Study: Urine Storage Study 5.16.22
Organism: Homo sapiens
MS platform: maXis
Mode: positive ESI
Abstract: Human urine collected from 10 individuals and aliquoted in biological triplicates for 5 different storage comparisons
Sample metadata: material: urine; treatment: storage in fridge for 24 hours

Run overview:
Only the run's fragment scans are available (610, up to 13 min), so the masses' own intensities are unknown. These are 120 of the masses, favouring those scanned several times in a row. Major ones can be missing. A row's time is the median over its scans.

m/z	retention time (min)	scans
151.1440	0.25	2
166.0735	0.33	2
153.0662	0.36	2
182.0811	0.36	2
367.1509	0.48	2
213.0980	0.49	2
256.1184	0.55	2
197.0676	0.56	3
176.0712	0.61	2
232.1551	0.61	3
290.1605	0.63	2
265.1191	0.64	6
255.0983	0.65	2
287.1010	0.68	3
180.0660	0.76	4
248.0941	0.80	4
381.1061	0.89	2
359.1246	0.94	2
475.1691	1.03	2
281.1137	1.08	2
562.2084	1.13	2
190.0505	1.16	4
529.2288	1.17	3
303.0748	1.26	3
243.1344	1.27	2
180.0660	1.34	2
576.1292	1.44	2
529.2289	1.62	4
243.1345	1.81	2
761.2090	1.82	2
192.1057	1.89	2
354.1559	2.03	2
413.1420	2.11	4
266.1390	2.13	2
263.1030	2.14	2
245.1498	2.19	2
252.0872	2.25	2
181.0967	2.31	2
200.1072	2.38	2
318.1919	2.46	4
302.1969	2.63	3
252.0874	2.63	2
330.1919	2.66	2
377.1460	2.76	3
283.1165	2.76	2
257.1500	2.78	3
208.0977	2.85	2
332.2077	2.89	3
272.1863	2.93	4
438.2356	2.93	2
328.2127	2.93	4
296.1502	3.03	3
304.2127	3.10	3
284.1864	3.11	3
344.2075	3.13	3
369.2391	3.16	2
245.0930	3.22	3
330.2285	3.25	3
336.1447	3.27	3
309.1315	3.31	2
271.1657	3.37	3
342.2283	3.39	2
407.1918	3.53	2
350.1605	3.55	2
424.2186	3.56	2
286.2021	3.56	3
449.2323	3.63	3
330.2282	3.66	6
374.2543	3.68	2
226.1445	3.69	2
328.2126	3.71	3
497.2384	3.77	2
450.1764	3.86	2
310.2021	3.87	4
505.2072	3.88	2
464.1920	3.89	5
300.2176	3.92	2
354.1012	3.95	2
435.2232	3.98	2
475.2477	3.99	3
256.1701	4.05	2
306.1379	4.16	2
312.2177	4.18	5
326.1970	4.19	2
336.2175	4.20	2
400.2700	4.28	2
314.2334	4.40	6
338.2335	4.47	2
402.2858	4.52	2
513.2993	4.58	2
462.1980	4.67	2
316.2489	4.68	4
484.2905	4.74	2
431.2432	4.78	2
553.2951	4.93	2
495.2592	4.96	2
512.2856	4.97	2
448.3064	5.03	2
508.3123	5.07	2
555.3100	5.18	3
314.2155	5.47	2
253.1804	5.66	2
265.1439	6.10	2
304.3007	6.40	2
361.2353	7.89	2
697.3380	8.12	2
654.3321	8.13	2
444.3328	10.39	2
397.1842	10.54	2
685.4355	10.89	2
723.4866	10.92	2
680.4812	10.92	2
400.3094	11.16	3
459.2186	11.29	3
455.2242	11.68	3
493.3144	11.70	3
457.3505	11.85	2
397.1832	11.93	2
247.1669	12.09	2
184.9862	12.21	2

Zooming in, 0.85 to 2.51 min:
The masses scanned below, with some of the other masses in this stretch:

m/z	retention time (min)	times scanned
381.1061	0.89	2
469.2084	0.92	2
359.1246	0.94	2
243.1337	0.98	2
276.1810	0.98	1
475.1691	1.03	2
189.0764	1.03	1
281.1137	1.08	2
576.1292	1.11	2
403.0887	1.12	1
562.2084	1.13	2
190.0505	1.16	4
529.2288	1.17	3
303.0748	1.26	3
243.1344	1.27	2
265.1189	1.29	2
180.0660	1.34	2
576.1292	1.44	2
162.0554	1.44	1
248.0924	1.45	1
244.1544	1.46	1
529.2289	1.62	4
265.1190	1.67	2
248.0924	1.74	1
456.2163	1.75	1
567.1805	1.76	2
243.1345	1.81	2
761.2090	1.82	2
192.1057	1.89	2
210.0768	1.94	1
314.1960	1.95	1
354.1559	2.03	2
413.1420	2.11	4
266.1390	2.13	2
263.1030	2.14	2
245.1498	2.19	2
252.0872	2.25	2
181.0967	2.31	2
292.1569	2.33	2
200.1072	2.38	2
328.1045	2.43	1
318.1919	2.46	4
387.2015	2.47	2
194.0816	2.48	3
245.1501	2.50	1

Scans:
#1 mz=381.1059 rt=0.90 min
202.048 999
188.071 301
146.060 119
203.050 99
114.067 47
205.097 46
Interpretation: Best ion formula, uncertain: C18H18N2NaO6+.
Annotated peaks:
- 146.060 C9H8NO+
- 188.071 C11H10NO2+
- 202.048 C9H9NNaO3+
- 205.097 C11H13N2O2+

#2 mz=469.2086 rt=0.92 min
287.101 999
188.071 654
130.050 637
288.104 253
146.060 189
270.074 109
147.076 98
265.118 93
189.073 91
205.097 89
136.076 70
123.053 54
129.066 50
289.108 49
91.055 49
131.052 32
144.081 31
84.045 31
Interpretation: Best ion formula, uncertain: C24H29N4O6+. Likely class: Carboxylic acids and derivatives. A better scan would help confirm this.
Annotated peaks:
- 91.055 C7H7+
- 129.066 C5H9N2O2+
- 130.050 C5H8NO3+
- 136.076 C8H10NO+
- 146.060 C9H8NO+
- 147.076 C5H11N2O3+
- 188.071 C11H10NO2+
- 205.097 C11H13N2O2+
- 265.118 C13H17N2O4+

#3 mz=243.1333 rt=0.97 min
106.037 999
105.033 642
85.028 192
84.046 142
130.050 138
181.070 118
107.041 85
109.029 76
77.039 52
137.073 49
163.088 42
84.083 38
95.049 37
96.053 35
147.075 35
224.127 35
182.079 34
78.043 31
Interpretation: Best ion formula, uncertain: C11H19N2O4+.
Annotated peaks:
- 77.039 C6H5+
- 85.028 C4H5O2+
- 105.033 C7H5O+
- 109.029 C6H5O2+
- 130.050 C5H8NO3+
- 163.088 C9H11N2O+

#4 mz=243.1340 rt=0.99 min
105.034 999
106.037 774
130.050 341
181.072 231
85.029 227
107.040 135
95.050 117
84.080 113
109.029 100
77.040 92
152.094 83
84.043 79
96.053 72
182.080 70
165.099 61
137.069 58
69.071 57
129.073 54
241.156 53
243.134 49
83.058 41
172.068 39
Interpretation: Best ion formula, uncertain: C11H19N2O4+.
Annotated peaks:
- 84.080 C5H10N+
- 85.029 C4H5O2+
- 95.050 C6H7O+
- 105.034 C7H5O+
- 109.029 C6H5O2+
- 130.050 C5H8NO3+
- 243.134 C11H19N2O4+ precursor

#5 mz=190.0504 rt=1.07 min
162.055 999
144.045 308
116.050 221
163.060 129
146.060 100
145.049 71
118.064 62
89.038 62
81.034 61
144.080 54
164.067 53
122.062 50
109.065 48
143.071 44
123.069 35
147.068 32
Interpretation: [M+H]+ of C10H7NO3, probably Kynurenic acid, O=C(O)c1cc(=O)c2ccccc2[nH]1.
Structure candidates for C10H7NO3 [M+H]+, most likely first:
- Kynurenic acid, O=C(O)c1cc(=O)c2ccccc2[nH]1 0.76
- 8-hydroxy-2-quinolinecarboxylic acid, O=C(O)c1ccc2cccc(O)c2n1 0.05
- not listed 0.19
Annotated peaks:
- 81.034 C5H5O+
- 89.038 C7H5+
- 116.050 C8H6N+ (loss of C2H2O3)
- 144.045 C9H6NO+ (loss of CH2O2)
- 146.060 C9H8NO+ (loss of CO2)
- 162.055 C9H8NO2+ (loss of CO)

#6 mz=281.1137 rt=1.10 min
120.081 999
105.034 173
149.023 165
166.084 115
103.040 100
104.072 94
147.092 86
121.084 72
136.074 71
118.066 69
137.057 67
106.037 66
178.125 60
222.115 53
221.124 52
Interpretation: Best ion formula, uncertain: C13H17N2O5+.
Structure candidates for C13H16N2O5 [M+H]+, most likely first:
- H-phe-asp-oh, NC(Cc1ccccc1)C(=O)NC(CC(=O)O)C(=O)O 0.27
- Asp-Phe, NC(CC(=O)O)C(=O)NC(Cc1ccccc1)C(=O)O 0.13
- beta-aspartyl-phenylalanine, NC(CC(=O)NC(Cc1ccccc1)C(=O)O)C(=O)O 0.03
- not listed 0.57
Annotated peaks:
- 104.072 C4H10NO2+
- 105.034 C7H5O+
- 118.066 C8H8N+
- 120.081 C8H10N+
- 137.057 C3H9N2O4+
- 147.092 C9H11N2+
- 149.023 C8H5O3+

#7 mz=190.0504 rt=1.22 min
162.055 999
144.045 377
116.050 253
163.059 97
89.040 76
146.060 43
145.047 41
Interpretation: [M+H]+ of C10H7NO3, probably Kynurenic acid, O=C(O)c1cc(=O)c2ccccc2[nH]1. Likely class: Quinolines and derivatives.
Structure candidates for C10H7NO3 [M+H]+, most likely first:
- Kynurenic acid, O=C(O)c1cc(=O)c2ccccc2[nH]1 0.79
- 8-hydroxy-2-quinolinecarboxylic acid, O=C(O)c1ccc2cccc(O)c2n1 0.05
- not listed 0.16
Annotated peaks:
- 89.040 C7H5+
- 116.050 C8H6N+ (loss of C2H2O3)
- 144.045 C9H6NO+ (loss of CH2O2)
- 146.060 C9H8NO+ (loss of CO2)
- 162.055 C9H8NO2+ (loss of CO)

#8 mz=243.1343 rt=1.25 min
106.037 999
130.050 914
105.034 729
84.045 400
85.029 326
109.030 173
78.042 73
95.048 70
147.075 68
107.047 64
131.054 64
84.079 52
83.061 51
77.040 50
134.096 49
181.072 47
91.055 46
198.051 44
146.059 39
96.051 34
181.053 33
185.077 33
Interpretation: Best ion formula, uncertain: C11H19N2O4+.
Annotated peaks:
- 83.061 C4H7N2+
- 84.045 C4H6NO+
- 85.029 C4H5O2+
- 91.055 C7H7+
- 105.034 C7H5O+
- 109.030 C6H5O2+
- 130.050 C5H8NO3+
- 134.096 C9H12N+

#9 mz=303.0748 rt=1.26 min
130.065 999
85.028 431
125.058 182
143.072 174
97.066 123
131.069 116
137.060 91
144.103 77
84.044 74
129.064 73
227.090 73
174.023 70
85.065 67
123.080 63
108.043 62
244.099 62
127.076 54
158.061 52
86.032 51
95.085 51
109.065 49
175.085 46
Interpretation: [M+K]+ of C13H16N2O4, probably Phenylacetylglutamine, NC(=O)CCC(NC(=O)Cc1ccccc1)C(=O)O. Another ion of the same compound would help confirm this.
Annotated peaks:
- 84.044 C4H6NO+
- 85.028 C4H5O2+
- 85.065 C5H9O+
- 95.085 C7H11+
- 97.066 C6H9O+
- 109.065 C7H9O+
- 123.080 C8H11O+
- 127.076 C7H11O2+
- 130.065 C9H8N+
- 137.060 C8H9O2+
- 143.072 C10H9N+•
- 144.103 C7H14NO2+

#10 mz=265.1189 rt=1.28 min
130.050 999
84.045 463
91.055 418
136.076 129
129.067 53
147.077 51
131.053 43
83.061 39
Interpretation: Elutes with scan 9, and the two masses fit one molecule, C13H16N2O4, as [M+K]+ there and [M+H]+ here. Neutral formula C13H16N2O4 ([M+H]+); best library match Phenylacetylglutamine, SMILES NC(=O)CCC(NC(=O)Cc1ccccc1)C(=O)O. A positional isomer or stereoisomer could give the same spectrum. (Organic acids and derivatives > Carboxylic acids and derivatives).
Annotated peaks:
- 83.061 C4H7N2+
- 84.045 C4H6NO+
- 91.055 C7H7+ benzyl/tropylium
- 129.067 C5H9N2O2+
- 130.050 C5H8NO3+
- 136.076 C8H10NO+
- 147.077 C5H11N2O3+

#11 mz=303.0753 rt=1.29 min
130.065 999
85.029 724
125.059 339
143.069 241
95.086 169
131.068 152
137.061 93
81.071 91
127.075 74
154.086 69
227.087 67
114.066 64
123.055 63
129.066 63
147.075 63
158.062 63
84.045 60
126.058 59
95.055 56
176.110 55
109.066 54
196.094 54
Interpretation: Tentatively Phenylacetylglutamine, NC(=O)CCC(NC(=O)Cc1ccccc1)C(=O)O (C13H16N2O4, [M+K]+). Another ion of the same compound would help confirm this.
Annotated peaks:
- 81.071 C6H9+
- 84.045 C4H6NO+
- 85.029 C4H5O2+
- 95.086 C7H11+
- 109.066 C7H9O+
- 123.055 C6H7N2O+
- 125.059 C7H9O2+
- 127.075 C7H11O2+
- 129.066 C5H9N2O2+
- 130.065 C9H8N+
- 154.086 C8H12NO2+

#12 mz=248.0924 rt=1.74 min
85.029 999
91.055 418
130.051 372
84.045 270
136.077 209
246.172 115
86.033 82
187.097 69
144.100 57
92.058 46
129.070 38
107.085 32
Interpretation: Best ion formula, uncertain: C13H14NO4+. Another ion of the same compound would help confirm this.
Annotated peaks:
- 84.045 C4H6NO+
- 85.029 C4H5O2+
- 91.055 C7H7+
- 130.051 C5H8NO3+
- 136.077 C8H10NO+

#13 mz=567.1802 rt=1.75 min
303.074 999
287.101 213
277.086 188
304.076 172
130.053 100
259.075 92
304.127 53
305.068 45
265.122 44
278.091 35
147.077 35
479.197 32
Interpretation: Ranked ion formulas (unconfirmed): C18H36N2O16P+, score 0.15.

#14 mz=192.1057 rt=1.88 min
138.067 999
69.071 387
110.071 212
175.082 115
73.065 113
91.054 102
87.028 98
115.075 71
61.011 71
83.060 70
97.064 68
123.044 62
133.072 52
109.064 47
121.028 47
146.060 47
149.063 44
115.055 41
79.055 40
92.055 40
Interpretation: Best ion formula, uncertain: C8H18NO2S+. The call may need more than this one scan. Some main peaks are unassigned, so the spectrum may be mixed.

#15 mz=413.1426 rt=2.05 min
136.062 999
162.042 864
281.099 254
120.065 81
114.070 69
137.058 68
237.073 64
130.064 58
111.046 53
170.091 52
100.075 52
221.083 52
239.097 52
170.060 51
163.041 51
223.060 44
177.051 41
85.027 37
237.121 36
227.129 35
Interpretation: [M+H]+ of C15H20N6O8, probably N6-Threonylcarbamoyladenosine, CC(O)C(NC(=O)Nc1ncnc2c1ncn2C1OC(CO)C(O)C1O)C(=O)O.
Structure candidates for C15H20N6O8 [M+H]+, most likely first:
- N6-Threonylcarbamoyladenosine, CC(O)C(NC(=O)Nc1ncnc2c1ncn2C1OC(CO)C(O)C1O)C(=O)O 0.73
- not listed 0.27
Annotated peaks:
- 162.042 C6H4N5O+
- 170.060 C11H8NO+
- 177.051 C5H9N2O5+
- 221.083 C13H9N4+
- 237.073 C8H9N6O3+

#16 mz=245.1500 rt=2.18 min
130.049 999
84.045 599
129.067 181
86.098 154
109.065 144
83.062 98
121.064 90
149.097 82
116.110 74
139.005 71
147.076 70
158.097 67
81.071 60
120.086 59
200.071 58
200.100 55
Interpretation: Likely hexanoylglutamine, CCCCCC(=O)NC(CCC(N)=O)C(=O)O or a close isomer (C11H20N2O4, [M+H]+). Likely class: Carboxylic acids and derivatives. A better scan would help confirm this.
Structure candidates for C11H20N2O4 [M+H]+, most likely first:
- hexanoylglutamine, CCCCCC(=O)NC(CCC(N)=O)C(=O)O 0.38
- isocaproylglutamine, CC(C)CCC(=O)NC(CCC(N)=O)C(=O)O 0.08
- not listed 0.54
Annotated peaks:
- 84.045 C4H6NO+
- 109.065 C7H9O+
- 130.049 C5H8NO3+
- 149.097 C10H13O+

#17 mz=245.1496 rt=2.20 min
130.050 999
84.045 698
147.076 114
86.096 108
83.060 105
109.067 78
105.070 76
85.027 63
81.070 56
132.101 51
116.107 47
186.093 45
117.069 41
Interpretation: [M+H]+ of C11H20N2O4, probably hexanoylglutamine, CCCCCC(=O)NC(CCC(N)=O)C(=O)O. Likely class: Carboxylic acids and derivatives.
Structure candidates for C11H20N2O4 [M+H]+, most likely first:
- hexanoylglutamine, CCCCCC(=O)NC(CCC(N)=O)C(=O)O 0.76
- not listed 0.24
Annotated peaks:
- 81.070 C6H9+
- 83.060 C4H7N2+
- 84.045 C4H6NO+
- 86.096 C5H12N+
- 105.070 C8H9+
- 116.107 C6H14NO+
- 117.069 C9H9+
- 130.050 C5H8NO3+
- 147.076 C5H11N2O3+ (loss of C6H10O)

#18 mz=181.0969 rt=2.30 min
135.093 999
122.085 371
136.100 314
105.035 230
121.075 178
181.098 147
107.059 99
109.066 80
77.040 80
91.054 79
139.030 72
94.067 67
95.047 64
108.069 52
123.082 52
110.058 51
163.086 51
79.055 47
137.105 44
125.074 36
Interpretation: Neutral losses: C2H4O2 to 121.075. Small ions: 91.054 C7H7+.

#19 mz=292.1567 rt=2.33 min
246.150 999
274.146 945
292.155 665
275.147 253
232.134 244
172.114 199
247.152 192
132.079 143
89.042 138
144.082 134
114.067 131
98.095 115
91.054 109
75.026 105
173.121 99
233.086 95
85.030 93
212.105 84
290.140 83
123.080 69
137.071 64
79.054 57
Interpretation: Neutral losses: H2O to 274.146, CH2O2 to 246.150. Small ions: 91.054 C7H7+, 79.054 C6H7+.

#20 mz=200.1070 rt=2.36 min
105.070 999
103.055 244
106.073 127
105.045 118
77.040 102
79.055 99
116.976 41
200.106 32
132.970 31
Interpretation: Ranked ion formulas (unconfirmed): C13H14NO+, score 0.77. Top candidate: [M+H]+ of C13H13NO. Assuming C13H14NO+: assigned product ions: 105.070 C8H9+, 103.055 C8H7+, 79.055 C6H7+.

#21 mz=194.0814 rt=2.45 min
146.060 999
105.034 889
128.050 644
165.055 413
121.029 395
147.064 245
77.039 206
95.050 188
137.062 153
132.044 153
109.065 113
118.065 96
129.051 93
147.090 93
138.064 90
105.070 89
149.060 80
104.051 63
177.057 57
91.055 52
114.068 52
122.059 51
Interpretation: Ion C10H12NO3+, likely [M+H]+ of C10H11NO3; structure open. Likely class: Benzene and substituted derivatives.
Structure candidates for C10H11NO3 [M+H]+, most likely first:
- Betamipron, O=C(O)CCNC(=O)c1ccccc1 0.22
- 2-amino-4-oxo-4-phenylbutanoic acid, NC(CC(=O)c1ccccc1)C(=O)O 0.10
- not listed 0.68
Annotated peaks:
- 77.039 C6H5+
- 91.055 C7H7+
- 95.050 C6H7O+ (loss of C4H5NO2)
- 105.034 C7H5O+ (loss of C3H7NO2)
- 105.070 C8H9+ (loss of C2H3NO3)
- 109.065 C7H9O+ (loss of C3H3NO2)
- 118.065 C8H8N+ (loss of C2H4O3)
- 121.029 C7H5O2+ (loss of C3H7NO)
- 122.059 C7H8NO+ (loss of C3H4O2)
- 128.050 C9H6N+
- 132.044 C8H6NO+ (loss of C2H6O2)
- 146.060 C9H8NO+ (loss of CH4O2)
- 149.060 C9H9O2+ (loss of CH3NO)
- 165.055 C9H9O3+ (loss of CH3N)

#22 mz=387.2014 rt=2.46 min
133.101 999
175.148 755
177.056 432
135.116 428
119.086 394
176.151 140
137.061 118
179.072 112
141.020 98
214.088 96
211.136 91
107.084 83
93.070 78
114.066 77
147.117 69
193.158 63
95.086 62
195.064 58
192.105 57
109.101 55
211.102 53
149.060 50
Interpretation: Ion C19H31O8+, likely [M+H]+ of C19H30O8; structure open.
Annotated peaks:
- 93.070 C7H9+
- 95.086 C7H11+
- 109.101 C8H13+
- 119.086 C9H11+
- 133.101 C10H13+
- 135.116 C10H15+
- 137.061 C8H9O2+
- 147.117 C11H15+
- 149.060 C9H9O2+
- 175.148 C13H19+
- 177.056 C10H9O3+
- 193.158 C13H21O+

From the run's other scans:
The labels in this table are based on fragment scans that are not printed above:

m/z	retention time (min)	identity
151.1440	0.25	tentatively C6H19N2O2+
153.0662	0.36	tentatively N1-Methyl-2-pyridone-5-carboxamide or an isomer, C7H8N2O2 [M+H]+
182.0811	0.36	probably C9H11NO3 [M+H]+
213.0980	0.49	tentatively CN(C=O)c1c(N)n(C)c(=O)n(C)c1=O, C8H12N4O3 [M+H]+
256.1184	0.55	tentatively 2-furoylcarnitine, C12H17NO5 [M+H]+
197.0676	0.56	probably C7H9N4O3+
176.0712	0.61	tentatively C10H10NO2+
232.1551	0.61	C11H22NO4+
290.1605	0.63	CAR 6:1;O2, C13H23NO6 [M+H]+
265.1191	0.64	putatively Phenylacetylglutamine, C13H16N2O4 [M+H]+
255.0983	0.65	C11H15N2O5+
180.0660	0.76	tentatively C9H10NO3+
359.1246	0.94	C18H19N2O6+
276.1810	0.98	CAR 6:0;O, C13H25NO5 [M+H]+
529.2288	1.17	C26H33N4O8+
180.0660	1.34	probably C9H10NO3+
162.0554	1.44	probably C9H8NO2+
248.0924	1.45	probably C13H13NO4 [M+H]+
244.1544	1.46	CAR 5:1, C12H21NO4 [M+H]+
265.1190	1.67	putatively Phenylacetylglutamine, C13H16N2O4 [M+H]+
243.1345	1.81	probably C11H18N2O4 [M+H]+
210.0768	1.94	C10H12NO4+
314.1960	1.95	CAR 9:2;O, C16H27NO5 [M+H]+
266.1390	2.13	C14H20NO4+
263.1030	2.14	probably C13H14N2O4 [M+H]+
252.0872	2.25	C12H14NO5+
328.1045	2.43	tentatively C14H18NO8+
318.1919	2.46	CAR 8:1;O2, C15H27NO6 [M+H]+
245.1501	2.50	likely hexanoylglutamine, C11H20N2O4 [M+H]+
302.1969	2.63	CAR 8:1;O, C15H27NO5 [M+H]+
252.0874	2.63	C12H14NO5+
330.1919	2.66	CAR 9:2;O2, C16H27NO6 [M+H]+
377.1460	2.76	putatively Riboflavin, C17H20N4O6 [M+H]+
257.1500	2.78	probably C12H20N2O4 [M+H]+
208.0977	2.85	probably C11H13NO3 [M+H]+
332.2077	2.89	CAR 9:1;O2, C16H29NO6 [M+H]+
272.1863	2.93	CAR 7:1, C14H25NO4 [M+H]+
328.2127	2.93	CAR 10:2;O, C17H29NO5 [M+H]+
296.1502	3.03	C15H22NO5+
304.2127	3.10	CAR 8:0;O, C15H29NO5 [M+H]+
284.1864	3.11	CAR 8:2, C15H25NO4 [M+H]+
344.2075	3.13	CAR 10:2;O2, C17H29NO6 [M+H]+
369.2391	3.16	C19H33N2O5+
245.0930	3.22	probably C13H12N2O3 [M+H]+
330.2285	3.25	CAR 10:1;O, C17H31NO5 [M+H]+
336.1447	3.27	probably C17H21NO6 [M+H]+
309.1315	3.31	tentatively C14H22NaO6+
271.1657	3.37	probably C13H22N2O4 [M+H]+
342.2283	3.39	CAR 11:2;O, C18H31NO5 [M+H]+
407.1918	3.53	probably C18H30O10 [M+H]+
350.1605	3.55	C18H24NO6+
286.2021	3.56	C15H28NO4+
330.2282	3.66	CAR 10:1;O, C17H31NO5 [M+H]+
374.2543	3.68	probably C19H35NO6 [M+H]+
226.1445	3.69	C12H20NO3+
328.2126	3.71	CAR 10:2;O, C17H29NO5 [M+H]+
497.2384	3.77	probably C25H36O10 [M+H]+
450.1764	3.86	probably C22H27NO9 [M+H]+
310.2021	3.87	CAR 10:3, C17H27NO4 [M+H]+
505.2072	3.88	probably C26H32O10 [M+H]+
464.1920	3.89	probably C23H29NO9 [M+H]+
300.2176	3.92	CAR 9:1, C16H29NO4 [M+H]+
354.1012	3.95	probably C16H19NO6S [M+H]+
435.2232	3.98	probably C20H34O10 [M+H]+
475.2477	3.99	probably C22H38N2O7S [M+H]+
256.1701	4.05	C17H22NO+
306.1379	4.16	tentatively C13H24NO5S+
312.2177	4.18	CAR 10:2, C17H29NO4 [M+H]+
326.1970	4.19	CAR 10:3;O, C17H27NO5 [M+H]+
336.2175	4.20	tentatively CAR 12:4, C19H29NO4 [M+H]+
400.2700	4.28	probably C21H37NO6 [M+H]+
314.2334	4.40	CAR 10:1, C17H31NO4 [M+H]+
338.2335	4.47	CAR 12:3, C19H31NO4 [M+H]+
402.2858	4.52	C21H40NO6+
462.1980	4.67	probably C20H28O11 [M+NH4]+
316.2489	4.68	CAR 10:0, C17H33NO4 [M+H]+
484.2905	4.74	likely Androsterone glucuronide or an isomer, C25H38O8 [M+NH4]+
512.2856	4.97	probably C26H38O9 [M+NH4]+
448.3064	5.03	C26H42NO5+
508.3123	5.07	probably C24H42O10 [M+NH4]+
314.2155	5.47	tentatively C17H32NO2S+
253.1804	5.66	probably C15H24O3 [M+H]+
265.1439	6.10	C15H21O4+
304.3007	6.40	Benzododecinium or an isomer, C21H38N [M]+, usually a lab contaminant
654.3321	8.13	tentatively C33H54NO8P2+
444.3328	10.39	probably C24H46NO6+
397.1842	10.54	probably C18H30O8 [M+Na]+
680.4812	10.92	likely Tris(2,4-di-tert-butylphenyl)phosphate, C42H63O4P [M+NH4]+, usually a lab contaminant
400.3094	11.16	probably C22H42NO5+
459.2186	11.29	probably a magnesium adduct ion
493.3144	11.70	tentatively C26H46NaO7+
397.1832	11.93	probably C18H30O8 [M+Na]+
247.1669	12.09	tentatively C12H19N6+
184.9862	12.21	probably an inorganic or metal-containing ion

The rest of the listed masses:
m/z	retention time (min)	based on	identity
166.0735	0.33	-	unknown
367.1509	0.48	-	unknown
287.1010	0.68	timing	probably [M+Na]+ of the molecule that gives 265.1191 (putatively Phenylacetylglutamine)
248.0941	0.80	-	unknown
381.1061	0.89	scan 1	tentatively C18H18N2NaO6+
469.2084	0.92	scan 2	tentatively C24H29N4O6+
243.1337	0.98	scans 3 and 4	tentatively C11H19N2O4+
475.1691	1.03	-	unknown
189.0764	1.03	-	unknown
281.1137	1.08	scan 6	tentatively C13H17N2O5+
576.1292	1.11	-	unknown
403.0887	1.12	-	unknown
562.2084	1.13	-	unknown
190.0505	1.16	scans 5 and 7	likely Kynurenic acid, C10H7NO3 [M+H]+
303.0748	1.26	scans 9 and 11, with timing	probably [M+K]+ of the molecule that gives 265.1189 (putatively Phenylacetylglutamine)
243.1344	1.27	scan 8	tentatively C11H19N2O4+
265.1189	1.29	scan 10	putatively Phenylacetylglutamine, C13H16N2O4 [M+H]+
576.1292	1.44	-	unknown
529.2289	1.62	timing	probably [2M+H]+ of the molecule that gives 265.1190 (putatively Phenylacetylglutamine)
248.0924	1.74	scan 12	tentatively C13H14NO4+
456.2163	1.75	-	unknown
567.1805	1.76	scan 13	unknown
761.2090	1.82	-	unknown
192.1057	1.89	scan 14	tentatively C8H18NO2S+ (the spectrum may be mixed)
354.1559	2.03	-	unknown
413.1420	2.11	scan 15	likely N6-Threonylcarbamoyladenosine, C15H20N6O8 [M+H]+
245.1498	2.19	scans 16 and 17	likely hexanoylglutamine or an isomer, C11H20N2O4 [M+H]+
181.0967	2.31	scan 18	unknown
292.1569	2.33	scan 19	unknown
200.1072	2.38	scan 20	unknown
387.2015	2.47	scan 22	probably C19H30O8 [M+H]+
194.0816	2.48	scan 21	probably C10H11NO3 [M+H]+
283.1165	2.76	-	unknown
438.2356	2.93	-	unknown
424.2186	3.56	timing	probably [M+NH4]+ of the molecule that gives 407.1918 (C18H30O10)
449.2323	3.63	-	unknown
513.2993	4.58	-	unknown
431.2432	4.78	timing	probably [M+H-2H2O]+ of the molecule that gives 484.2905 (likely Androsterone glucuronide or an isomer)
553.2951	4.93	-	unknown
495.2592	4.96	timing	probably [M+H]+ of the molecule that gives 512.2856 (C26H38O9)
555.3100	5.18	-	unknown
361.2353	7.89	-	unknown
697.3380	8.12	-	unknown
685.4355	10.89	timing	probably [M+Na]+ of the molecule that gives 680.4812 (likely Tris(2,4-di-tert-butylphenyl)phosphate), usually a lab contaminant
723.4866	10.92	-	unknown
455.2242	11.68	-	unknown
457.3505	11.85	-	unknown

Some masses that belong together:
- At 0.64 min, 2 masses probably come from one molecule, putatively Phenylacetylglutamine (C13H16N2O4): 265.1191 [M+H]+ and 287.1010 [M+Na]+.
- At 1.29 min, 2 masses probably come from one molecule, putatively Phenylacetylglutamine (C13H16N2O4): 265.1189 [M+H]+ and 303.0748 [M+K]+.
- At 1.67 min, 2 masses probably come from one molecule, putatively Phenylacetylglutamine (C13H16N2O4): 265.1190 [M+H]+ and 529.2289 [2M+H]+.
- At 3.53 min, 2 masses probably come from one molecule, C18H30O10: 407.1918 [M+H]+ and 424.2186 [M+NH4]+.
- At 4.74 min, 2 masses probably come from one molecule, likely Androsterone glucuronide or an isomer (C25H38O8): 484.2905 [M+NH4]+ and 431.2432 [M+H-2H2O]+.
- At 4.97 min, 2 masses probably come from one molecule, C26H38O9: 512.2856 [M+NH4]+ and 495.2592 [M+H]+.
- At 10.92 min, 2 masses probably come from one molecule, likely Tris(2,4-di-tert-butylphenyl)phosphate (C42H63O4P), usually a lab contaminant: 680.4812 [M+NH4]+ and 685.4355 [M+Na]+.